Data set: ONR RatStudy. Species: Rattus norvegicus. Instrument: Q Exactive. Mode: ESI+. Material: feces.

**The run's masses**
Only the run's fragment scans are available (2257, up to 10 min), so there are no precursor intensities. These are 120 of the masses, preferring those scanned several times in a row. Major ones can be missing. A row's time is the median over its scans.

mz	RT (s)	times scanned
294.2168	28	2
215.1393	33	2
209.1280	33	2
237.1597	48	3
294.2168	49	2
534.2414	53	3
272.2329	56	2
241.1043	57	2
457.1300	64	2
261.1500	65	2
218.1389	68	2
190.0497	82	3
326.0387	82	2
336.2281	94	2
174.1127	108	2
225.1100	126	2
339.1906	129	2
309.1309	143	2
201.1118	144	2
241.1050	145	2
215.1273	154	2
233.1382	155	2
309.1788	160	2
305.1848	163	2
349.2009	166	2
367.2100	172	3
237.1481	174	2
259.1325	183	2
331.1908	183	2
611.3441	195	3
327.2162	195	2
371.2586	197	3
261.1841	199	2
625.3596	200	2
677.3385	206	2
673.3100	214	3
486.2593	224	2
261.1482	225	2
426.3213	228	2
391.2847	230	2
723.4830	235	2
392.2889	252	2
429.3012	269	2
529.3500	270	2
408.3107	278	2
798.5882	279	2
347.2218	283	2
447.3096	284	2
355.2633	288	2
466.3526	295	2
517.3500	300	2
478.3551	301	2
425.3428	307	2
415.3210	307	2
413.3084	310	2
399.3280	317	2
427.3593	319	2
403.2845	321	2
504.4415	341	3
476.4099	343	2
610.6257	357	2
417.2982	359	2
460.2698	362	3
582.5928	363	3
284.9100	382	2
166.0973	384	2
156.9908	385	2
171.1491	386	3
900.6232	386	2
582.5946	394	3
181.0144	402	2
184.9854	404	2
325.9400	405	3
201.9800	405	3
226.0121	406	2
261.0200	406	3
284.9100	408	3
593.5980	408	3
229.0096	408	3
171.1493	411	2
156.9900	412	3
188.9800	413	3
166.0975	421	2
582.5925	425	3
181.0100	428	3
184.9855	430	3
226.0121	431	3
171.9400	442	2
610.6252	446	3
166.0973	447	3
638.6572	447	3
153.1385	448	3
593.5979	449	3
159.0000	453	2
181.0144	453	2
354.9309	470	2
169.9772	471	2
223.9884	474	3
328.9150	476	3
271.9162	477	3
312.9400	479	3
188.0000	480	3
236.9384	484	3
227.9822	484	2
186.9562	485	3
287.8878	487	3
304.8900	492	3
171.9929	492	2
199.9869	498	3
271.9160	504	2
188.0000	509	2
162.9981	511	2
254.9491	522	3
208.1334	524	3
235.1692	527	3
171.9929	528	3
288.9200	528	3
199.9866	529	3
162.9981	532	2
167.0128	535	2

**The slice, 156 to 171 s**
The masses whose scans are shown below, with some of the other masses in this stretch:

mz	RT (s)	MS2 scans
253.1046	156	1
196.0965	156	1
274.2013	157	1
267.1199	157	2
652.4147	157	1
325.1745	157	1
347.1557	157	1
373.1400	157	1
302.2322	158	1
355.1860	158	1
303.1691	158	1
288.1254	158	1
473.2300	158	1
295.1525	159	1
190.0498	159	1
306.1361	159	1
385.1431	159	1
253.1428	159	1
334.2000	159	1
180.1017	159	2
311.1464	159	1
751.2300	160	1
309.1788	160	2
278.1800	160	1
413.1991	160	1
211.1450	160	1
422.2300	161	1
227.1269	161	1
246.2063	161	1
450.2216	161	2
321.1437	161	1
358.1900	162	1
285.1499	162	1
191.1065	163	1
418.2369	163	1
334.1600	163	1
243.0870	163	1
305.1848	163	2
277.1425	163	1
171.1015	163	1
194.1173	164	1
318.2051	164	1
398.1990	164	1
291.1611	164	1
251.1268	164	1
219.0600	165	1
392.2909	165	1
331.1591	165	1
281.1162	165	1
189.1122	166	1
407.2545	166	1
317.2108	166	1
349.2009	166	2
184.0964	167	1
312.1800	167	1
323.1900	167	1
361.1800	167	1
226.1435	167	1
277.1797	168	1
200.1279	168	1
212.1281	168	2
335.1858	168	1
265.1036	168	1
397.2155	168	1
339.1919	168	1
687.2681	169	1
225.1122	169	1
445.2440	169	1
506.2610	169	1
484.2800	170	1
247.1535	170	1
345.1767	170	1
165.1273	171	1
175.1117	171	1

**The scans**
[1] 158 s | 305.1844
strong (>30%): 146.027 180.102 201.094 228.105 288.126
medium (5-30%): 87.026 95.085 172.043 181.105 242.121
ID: Composition C17H25N2O3+; not identified further. This scan alone may not settle the call. Much of the strong signal is not assigned to this ion.

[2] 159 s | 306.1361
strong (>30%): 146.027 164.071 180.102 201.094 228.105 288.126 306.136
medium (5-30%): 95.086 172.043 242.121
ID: Ion C13H24NO5S+, likely [M+H]+ of C13H23NO5S; structure open. Confidence 0.93.
Peak assignments:
- 95.086 C7H11+
- 146.027 C5H8NO2S+
- 164.071 C9H10NO2+
- 172.043 C7H10NO2S+
- 180.102 C10H14NO2+
- 201.094 C10H17O2S+
- 228.105 C11H18NO2S+
- 242.121 C12H20NO2S+
- 288.126 C13H22NO4S+
- 306.136 C13H24NO5S+ precursor

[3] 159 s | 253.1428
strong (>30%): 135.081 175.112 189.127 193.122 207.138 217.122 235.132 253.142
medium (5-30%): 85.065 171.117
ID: Composition C14H21O4+; not identified further. Confidence 1.00.
Peak assignments:
- 85.065 C5H9O+
- 135.081 C9H11O+
- 171.117 C13H15+
- 175.112 C12H15O+
- 189.127 C13H17O+
- 193.122 C12H17O2+
- 207.138 C13H19O2+
- 217.122 C14H17O2+
- 235.132 C14H19O3+
- 253.142 C14H21O4+ precursor

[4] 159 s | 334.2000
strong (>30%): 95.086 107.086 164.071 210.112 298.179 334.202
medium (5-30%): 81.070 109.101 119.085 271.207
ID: Best ion formula, uncertain: C19H28NO4+. Confidence 0.78.
Peak assignments:
- 81.070 C6H9+
- 95.086 C7H11+
- 107.086 C8H11+
- 109.101 C8H13+
- 119.085 C9H11+
- 164.071 C9H10NO2+
- 210.112 C11H16NO3+
- 298.179 C19H24NO2+
- 334.202 C19H28NO4+ precursor

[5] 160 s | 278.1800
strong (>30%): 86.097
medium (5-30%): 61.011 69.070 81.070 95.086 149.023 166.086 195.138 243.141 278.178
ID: Fragments with one fitting formula: 86.097 C5H12N+, 69.070 C5H9+. Possible markers: 86.097 (leucine or isoleucine immonium). Candidate ion formulas, none certain: C13H28NO3S+, score 0.41. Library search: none.

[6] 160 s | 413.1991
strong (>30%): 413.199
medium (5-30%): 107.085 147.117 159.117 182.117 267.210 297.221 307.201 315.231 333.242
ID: Precursor loses SO3 to 333.242. Fragments with one fitting formula: 159.117 C12H15+, 147.117 C11H15+, 107.085 C8H11+. No confident formula. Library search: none.

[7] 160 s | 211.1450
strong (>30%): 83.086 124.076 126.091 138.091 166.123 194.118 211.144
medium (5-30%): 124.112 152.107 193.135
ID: Composition C11H19N2O2+; not identified further. Confidence 0.98.
Peak assignments:
- 83.086 C6H11+
- 124.076 C7H10NO+
- 124.112 C8H14N+
- 126.091 C7H12NO+
- 138.091 C8H12NO+
- 152.107 C9H14NO+
- 166.123 C10H16NO+
- 193.135 C11H17N2O+
- 194.118 C11H16NO2+
- 211.144 C11H19N2O2+ precursor

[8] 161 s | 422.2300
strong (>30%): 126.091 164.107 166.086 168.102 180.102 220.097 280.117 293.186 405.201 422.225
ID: Ion C21H32N3O6+, likely [M+H]+ of C21H31N3O6; structure open. Confidence 0.92.
Peak assignments:
- 126.091 C7H12NO+
- 164.107 C10H14NO+
- 166.086 C9H12NO2+
- 168.102 C9H14NO2+
- 180.102 C10H14NO2+
- 220.097 C12H14NO3+
- 280.117 C14H18NO5+
- 293.186 C16H25N2O3+
- 405.201 C21H29N2O6+
- 422.225 C21H32N3O6+ precursor

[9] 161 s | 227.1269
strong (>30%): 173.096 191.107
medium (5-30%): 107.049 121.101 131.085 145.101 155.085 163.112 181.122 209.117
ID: Composition C12H19O4+; not identified further. Confidence 1.00.
Peak assignments:
- 107.049 C7H7O+
- 131.085 C10H11+
- 145.101 C11H13+
- 155.085 C12H11+
- 163.112 C11H15O+
- 173.096 C12H13O+
- 181.122 C11H17O2+
- 191.107 C12H15O2+
- 209.117 C12H17O3+

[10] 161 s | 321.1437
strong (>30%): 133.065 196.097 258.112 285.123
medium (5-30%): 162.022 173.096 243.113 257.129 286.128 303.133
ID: Best ion formula, uncertain: C16H21N2O5+. This spectrum alone may not be enough to confirm it. Confidence 0.56.
Peak assignments:
- 133.065 C9H9O+
- 173.096 C12H13O+
- 196.097 C10H14NO3+
- 243.113 C14H15N2O2+
- 257.129 C15H17N2O2+
- 258.112 C15H16NO3+
- 285.123 C16H17N2O3+
- 303.133 C16H19N2O4+
Candidates for C16H20N2O5 [M+H]+, with the chance of each:
- 0.10 NC(Cc1cn(C2CC(O)C(CO)O2)c2ccccc12)C(=O)O (in silico)
- 0.90 other

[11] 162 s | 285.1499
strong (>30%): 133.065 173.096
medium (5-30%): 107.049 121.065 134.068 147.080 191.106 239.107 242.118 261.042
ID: Ion C18H21O3+, likely [M+H]+ of C18H20O3; structure open. Confidence 0.84.
Peak assignments:
- 107.049 C7H7O+
- 121.065 C8H9O+
- 133.065 C9H9O+
- 147.080 C10H11O+
- 173.096 C12H13O+
- 191.106 C12H15O2+
- 239.107 C16H15O2+
Candidates, with the chance of each:
- 0.07 CC1c2cc(CCCO)ccc2OC1c1ccc(O)cc1 as [M+H]+
- 0.05 Enterodiol, OCC(Cc1cccc(O)c1)C(CO)Cc1cccc(O)c1 as [M+H-H2O]+
- 0.88 other

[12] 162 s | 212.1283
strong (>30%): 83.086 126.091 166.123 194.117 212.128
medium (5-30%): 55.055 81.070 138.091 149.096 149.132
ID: Composition C11H18NO3+; not identified further. Confidence 1.00.
Peak assignments:
- 55.055 C4H7+
- 81.070 C6H9+
- 83.086 C6H11+
- 126.091 C7H12NO+
- 138.091 C8H12NO+
- 149.096 C10H13O+
- 166.123 C10H16NO+
- 194.117 C11H16NO2+
- 212.128 C11H18NO3+ precursor

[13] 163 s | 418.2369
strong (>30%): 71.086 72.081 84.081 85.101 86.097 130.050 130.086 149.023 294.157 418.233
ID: Fragments with one fitting formula: 130.050 C5H8NO3+, 86.097 C5H12N+, 85.101 C6H13+, 84.081 C5H10N+, 72.081 C4H10N+, 71.086 C5H11+. Possible markers: 86.097 (leucine or isoleucine immonium), 84.081 (lysine or pipecolate immonium). No confident formula. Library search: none.

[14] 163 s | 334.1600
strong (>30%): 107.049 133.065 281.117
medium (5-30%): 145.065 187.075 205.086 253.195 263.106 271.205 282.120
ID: Likely metal adduct ion. Confidence 0.56.

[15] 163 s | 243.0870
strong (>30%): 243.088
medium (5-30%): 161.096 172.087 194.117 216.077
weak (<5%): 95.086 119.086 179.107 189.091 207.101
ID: Likely lumichrome, Cc1cc2nc3[nH]c(=O)[nH]c(=O)c3nc2cc1C (C12H10N4O2, [M+H]+).

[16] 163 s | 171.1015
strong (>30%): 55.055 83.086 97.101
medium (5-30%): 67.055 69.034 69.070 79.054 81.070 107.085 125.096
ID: Composition C9H15O3+; not identified further. Confidence 1.00.
Peak assignments:
- 55.055 C4H7+
- 67.055 C5H7+
- 69.034 C4H5O+
- 69.070 C5H9+
- 79.054 C6H7+
- 81.070 C6H9+
- 83.086 C6H11+
- 97.101 C7H13+
- 107.085 C8H11+
- 125.096 C8H13O+

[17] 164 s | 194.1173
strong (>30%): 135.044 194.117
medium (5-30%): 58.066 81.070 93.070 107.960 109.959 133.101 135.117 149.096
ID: Composition C11H16NO2+; not identified further. This scan alone may not settle the call. Confidence 0.96.
Peak assignments:
- 58.066 C3H8N+
- 81.070 C6H9+
- 93.070 C7H9+
- 133.101 C10H13+
- 135.044 C8H7O2+
- 135.117 C10H15+
- 149.096 C10H13O+
- 194.117 C11H16NO2+ precursor
Candidates for C11H15NO2 [M+H]+, with the chance of each:
- 0.07 1,3-Benzodioxolylbutanamine, CCC(N)Cc1ccc2c(c1)OCO2
- 0.04 3,4-Methylenedioxy-N-methylamphetamine (MDMA), CNC(C)Cc1ccc2c(c1)OCO2
- 0.89 other

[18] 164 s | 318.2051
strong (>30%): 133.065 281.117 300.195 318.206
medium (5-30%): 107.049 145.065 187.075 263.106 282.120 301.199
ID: Composition C19H28NO3+; not identified further. Confidence 0.99.
Peak assignments:
- 107.049 C7H7O+
- 133.065 C9H9O+
- 145.065 C10H9O+
- 187.075 C12H11O2+
- 300.195 C19H26NO2+
- 318.206 C19H28NO3+ precursor

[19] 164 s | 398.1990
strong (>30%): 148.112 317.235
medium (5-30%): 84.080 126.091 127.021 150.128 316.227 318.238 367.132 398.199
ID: Fragments with one fitting formula: 150.128 C10H16N+, 148.112 C10H14N+, 84.080 C5H10N+. Candidate ion formulas, none certain: C20H32NO5S+, score 0.21. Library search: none.

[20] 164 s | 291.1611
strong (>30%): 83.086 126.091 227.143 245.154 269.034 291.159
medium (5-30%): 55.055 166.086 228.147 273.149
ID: Best ion formula, uncertain: C17H23O4+. Confidence 0.78.
Peak assignments:
- 55.055 C4H7+
- 83.086 C6H11+
- 227.143 C16H19O+
- 245.154 C16H21O2+
- 273.149 C17H21O3+
- 291.159 C17H23O4+ precursor

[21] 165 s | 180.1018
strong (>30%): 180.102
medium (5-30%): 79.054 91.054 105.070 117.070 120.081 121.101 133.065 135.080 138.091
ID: Composition C10H14NO2+; not identified further. Confidence 0.99.
Peak assignments:
- 79.054 C6H7+
- 91.054 C7H7+
- 105.070 C8H9+
- 117.070 C9H9+
- 120.081 C8H10N+
- 133.065 C9H9O+
- 135.080 C9H11O+
- 138.091 C8H12NO+
- 180.102 C10H14NO2+ precursor

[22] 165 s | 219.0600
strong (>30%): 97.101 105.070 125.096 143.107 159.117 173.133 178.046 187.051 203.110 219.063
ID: Fragments with one fitting formula: 105.070 C8H9+. No confident formula. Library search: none.

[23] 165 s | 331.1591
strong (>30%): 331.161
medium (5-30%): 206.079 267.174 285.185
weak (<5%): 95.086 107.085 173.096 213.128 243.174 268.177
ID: Fragments with one fitting formula: 107.085 C8H11+, 95.086 C7H11+. No confident formula. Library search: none.

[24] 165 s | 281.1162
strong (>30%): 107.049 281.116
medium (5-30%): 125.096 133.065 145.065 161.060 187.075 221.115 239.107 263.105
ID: Composition C18H17O3+; not identified further. Confidence 1.00.
Peak assignments:
- 107.049 C7H7O+
- 133.065 C9H9O+
- 145.065 C10H9O+
- 161.060 C10H9O2+
- 187.075 C12H11O2+
- 239.107 C16H15O2+
- 263.105 C18H15O2+
- 281.116 C18H17O3+ precursor
Candidates, with the chance of each:
- 0.24 Enterolactone, O=C1OCC(Cc2cccc(O)c2)C1Cc1cccc(O)c1 as [M+H-H2O]+
- 0.09 O=CC(=Cc1ccc(O)cc1)CC=Cc1ccc(O)cc1 as [M+H]+
- 0.67 other

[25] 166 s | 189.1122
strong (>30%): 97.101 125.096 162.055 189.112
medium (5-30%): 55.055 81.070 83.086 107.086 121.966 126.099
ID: C9H16O4, seen as [M+H]+. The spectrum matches Azelaic acid, O=C(O)CCCCCCCC(=O)O (MSI level 2). Lipid shorthand: FA 9:1;O2.
Peak assignments:
- 55.055 C4H7+
- 81.070 C6H9+
- 83.086 C6H11+
- 97.101 C7H13+
- 107.086 C8H11+
- 125.096 C8H13O+
- 189.112 C9H17O4+ precursor

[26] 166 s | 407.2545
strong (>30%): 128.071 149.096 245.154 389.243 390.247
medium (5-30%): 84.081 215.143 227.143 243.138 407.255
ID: Ion C22H35N2O5+, likely [M+H]+ of C22H34N2O5; structure open. Confidence 0.79.
Peak assignments:
- 84.081 C5H10N+
- 128.071 C6H10NO2+
- 149.096 C10H13O+
- 215.143 C15H19O+
- 227.143 C16H19O+
- 243.138 C16H19O2+
- 245.154 C16H21O2+
- 389.243 C22H33N2O4+
- 407.255 C22H35N2O5+ precursor
Candidates for C22H34N2O5 [M+H]+, with the chance of each:
- 0.08 Cc1c(C)c2c(c(C)c1O)CCC(C)(CCC(=O)NC(CCCCN)C(=O)O)O2 (in silico)
- 0.07 Cc1c(C)c2c(c(C)c1O)CCC(C)(CCC(=O)NCCCCC(N)C(=O)O)O2 (in silico)
- 0.85 other

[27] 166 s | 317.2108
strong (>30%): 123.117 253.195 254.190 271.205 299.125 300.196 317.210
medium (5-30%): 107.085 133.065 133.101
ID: Ion C20H29O3+, likely [M+H]+ of C20H28O3; structure open. Confidence 0.71.
Peak assignments:
- 107.085 C8H11+
- 123.117 C9H15+
- 133.065 C9H9O+
- 133.101 C10H13+
- 253.195 C19H25+
- 271.205 C19H27O+
- 317.210 C20H29O3+ precursor
Candidates, with the chance of each:
- 0.09 CC(C)C1(O)C=C2C(=O)CC3C(C)(C(=O)O)CCCC3(C)C2CC1 as [M+H-H2O]+
- 0.09 CC(C)c1ccc2c(c1)C(O)CC1C(C)(C(=O)O)CCCC21C as [M+H]+
- 0.82 other

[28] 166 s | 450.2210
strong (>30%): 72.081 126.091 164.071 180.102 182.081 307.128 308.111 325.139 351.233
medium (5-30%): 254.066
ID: Best ion formula, uncertain: C22H32N3O7+. This scan alone may not settle the call. Confidence 0.65.
Peak assignments:
- 72.081 C4H10N+
- 126.091 C7H12NO+
- 164.071 C9H10NO2+
- 180.102 C10H14NO2+
- 182.081 C9H12NO3+
- 254.066 C11H12NO6+
- 307.128 C15H19N2O5+
- 308.111 C15H18NO6+
- 325.139 C15H21N2O6+

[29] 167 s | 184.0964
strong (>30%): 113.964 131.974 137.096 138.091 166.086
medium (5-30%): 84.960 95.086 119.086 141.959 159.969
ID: Ion C9H14NO3+, likely [M+H]+ of C9H13NO3; structure open. Much of the strong signal is not assigned to this ion.

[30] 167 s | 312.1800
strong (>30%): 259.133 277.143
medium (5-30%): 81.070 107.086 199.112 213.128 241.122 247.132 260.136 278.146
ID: Best ion formula, uncertain: C16H26NO5+. Confidence 0.54.
Peak assignments:
- 81.070 C6H9+
- 107.086 C8H11+
- 199.112 C14H15O+
- 213.128 C15H17O+
- 241.122 C16H17O2+
- 247.132 C15H19O3+
- 259.133 C16H19O3+
- 277.143 C16H21O4+

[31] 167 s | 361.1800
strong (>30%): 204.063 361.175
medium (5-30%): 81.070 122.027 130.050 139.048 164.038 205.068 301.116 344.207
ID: Fragments with one fitting formula: 130.050 C5H8NO3+, 81.070 C6H9+. No confident formula. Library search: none.

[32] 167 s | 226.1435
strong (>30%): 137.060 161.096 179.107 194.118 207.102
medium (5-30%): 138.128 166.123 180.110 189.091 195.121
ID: Ion C12H20NO3+, likely [M+H]+ of C12H19NO3; structure open. Confidence 0.79.
Peak assignments:
- 137.060 C8H9O2+
- 138.128 C9H16N+
- 161.096 C11H13O+
- 166.123 C10H16NO+
- 179.107 C11H15O2+
- 194.118 C11H16NO2+

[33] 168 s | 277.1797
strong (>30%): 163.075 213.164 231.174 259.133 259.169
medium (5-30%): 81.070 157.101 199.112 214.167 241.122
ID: Ion C17H25O3+, likely [M+H]+ of C17H24O3; structure open. Confidence 0.82.
Peak assignments:
- 81.070 C6H9+
- 157.101 C12H13+
- 163.075 C10H11O2+
- 199.112 C14H15O+
- 213.164 C16H21+
- 231.174 C16H23O+
- 259.169 C17H23O2+
Candidates for C17H24O3 [M+H]+, with the chance of each:
- 0.06 C=C1CCCC2(C)CC3OC(=O)C4(CC4C)C3CC12O
- 0.05 13-Keto-8(14)-Podocarpen-18-oic acid, CC1(C(=O)O)CCCC2(C)C3CCC(=O)C=C3CCC12
- 0.04 C=C1C(O)CCC2(C)CC3OC(=O)C4(CC4C)C3CC12
- 0.04 CC12CCCC3(C)C(CC1)CC1=C(C(=O)O)C(O)CC123
- 0.81 other

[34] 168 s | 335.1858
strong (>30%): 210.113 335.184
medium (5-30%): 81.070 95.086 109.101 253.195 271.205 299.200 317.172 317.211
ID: Best ion formula, uncertain: C19H27O5+. Confidence 0.55.
Peak assignments:
- 81.070 C6H9+
- 95.086 C7H11+
- 109.101 C8H13+
- 335.184 C19H27O5+ precursor

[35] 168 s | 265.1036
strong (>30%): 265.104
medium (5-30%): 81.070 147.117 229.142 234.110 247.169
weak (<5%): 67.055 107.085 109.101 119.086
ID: Fragments with one fitting formula: 119.086 C9H11+, 109.101 C8H13+, 107.085 C8H11+, 81.070 C6H9+, 67.055 C5H7+. No confident formula. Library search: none.

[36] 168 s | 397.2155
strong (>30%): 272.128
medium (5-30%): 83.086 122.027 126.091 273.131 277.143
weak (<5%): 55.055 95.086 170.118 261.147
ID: Best ion formula, uncertain: C23H29N2O4+. Confidence 0.67.
Peak assignments:
- 55.055 C4H7+
- 83.086 C6H11+
- 126.091 C7H12NO+
- 272.128 C16H18NO3+
- 277.143 C16H21O4+

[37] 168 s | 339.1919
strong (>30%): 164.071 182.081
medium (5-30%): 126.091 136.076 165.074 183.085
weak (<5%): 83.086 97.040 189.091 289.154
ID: Best ion formula, uncertain: C20H28NaO3+. This ion alone may not settle the call. Much of the strong signal is not assigned to this ion.

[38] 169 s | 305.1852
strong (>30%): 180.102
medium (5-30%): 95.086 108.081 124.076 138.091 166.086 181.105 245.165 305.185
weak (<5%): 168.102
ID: Composition C17H25N2O3+; not identified further. Confidence 0.98.
Peak assignments:
- 95.086 C7H11+
- 108.081 C7H10N+
- 124.076 C7H10NO+
- 138.091 C8H12NO+
- 166.086 C9H12NO2+
- 168.102 C9H14NO2+
- 180.102 C10H14NO2+
- 245.165 C15H21N2O+
- 305.185 C17H25N2O3+ precursor

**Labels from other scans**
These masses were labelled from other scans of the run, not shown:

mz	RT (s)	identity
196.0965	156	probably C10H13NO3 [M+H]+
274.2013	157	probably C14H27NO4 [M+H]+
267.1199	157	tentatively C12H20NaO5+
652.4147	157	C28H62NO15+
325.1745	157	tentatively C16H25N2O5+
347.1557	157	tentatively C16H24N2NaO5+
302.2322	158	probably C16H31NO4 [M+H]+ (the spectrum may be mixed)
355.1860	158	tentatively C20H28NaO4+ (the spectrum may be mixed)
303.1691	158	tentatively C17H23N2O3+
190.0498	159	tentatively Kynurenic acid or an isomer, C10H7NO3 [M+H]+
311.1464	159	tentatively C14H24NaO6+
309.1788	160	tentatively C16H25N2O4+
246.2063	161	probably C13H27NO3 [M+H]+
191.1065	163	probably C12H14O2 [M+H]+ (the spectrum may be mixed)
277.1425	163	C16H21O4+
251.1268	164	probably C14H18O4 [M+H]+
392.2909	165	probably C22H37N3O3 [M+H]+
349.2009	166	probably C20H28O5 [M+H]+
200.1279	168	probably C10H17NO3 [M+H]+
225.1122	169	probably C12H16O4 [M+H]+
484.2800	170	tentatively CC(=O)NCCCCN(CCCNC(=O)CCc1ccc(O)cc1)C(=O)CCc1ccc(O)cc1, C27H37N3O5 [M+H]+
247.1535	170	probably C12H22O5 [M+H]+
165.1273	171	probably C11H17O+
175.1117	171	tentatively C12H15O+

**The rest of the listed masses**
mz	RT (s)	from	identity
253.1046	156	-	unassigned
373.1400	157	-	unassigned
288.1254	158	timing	probably [M+H-H2O]+ of the molecule that gives 306.1361 (C13H23NO5S)
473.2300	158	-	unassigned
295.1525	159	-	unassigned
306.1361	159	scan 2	probably C13H23NO5S [M+H]+
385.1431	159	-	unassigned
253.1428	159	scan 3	C14H21O4+
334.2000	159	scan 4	tentatively C19H28NO4+
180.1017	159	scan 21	C10H14NO2+
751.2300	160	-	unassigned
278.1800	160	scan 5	unassigned
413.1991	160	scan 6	unassigned
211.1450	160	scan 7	C11H19N2O2+
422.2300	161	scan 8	probably C21H31N3O6 [M+H]+
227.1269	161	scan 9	C12H19O4+
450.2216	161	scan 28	tentatively C22H32N3O7+
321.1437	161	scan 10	tentatively C16H21N2O5+
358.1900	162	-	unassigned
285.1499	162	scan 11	probably C18H20O3 [M+H]+
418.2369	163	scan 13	unassigned
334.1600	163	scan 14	probably a metal adduct ion
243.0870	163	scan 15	likely lumichrome, C12H10N4O2 [M+H]+
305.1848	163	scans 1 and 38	probably C17H25N2O3+ (the spectrum may be mixed)
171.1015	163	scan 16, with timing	probably [M+H-H2O]+ of the molecule that gives 189.1122 (putatively Azelaic acid)
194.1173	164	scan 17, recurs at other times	probably C11H16NO2+ (perhaps background, or a peak's tail)
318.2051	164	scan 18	C19H28NO3+
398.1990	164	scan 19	unassigned
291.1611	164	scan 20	tentatively C17H23O4+
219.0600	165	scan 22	unassigned
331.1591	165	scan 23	unassigned
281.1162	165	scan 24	C18H17O3+
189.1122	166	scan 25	putatively Azelaic acid, C9H16O4 [M+H]+
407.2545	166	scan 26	probably C22H34N2O5 [M+H]+
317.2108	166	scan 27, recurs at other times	probably C20H28O3 [M+H]+ (perhaps background, or a peak's tail)
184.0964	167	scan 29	probably C9H13NO3 [M+H]+ (the spectrum may be mixed)
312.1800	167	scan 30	tentatively C16H26NO5+
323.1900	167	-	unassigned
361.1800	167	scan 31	unassigned
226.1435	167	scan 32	probably C12H19NO3 [M+H]+
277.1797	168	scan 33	probably C17H24O3 [M+H]+
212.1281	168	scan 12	C11H18NO3+
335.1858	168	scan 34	tentatively C19H27O5+
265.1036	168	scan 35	unassigned
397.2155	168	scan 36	tentatively C23H29N2O4+
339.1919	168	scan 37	tentatively C20H28NaO3+ (the spectrum may be mixed)
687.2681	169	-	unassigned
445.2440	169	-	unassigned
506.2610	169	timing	probably [M+Na]+ of the molecule that gives 484.2800 (C27H37N3O5)
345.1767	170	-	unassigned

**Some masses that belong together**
- At 159 s, 2 masses probably come from one molecule, C13H23NO5S: 306.1361 [M+H]+ and 288.1254 [M+H-H2O]+.
- At 166 s, 2 masses probably come from one molecule, putatively Azelaic acid (C9H16O4): 189.1122 [M+H]+ and 171.1015 [M+H-H2O]+.
- At 170 s, 2 masses probably come from one molecule, tentatively CC(=O)NCCCCN(CCCNC(=O)CCc1ccc(O)cc1)C(=O)CCc1ccc(O)cc1 (C27H37N3O5): 484.2800 [M+H]+ and 506.2610 [M+Na]+.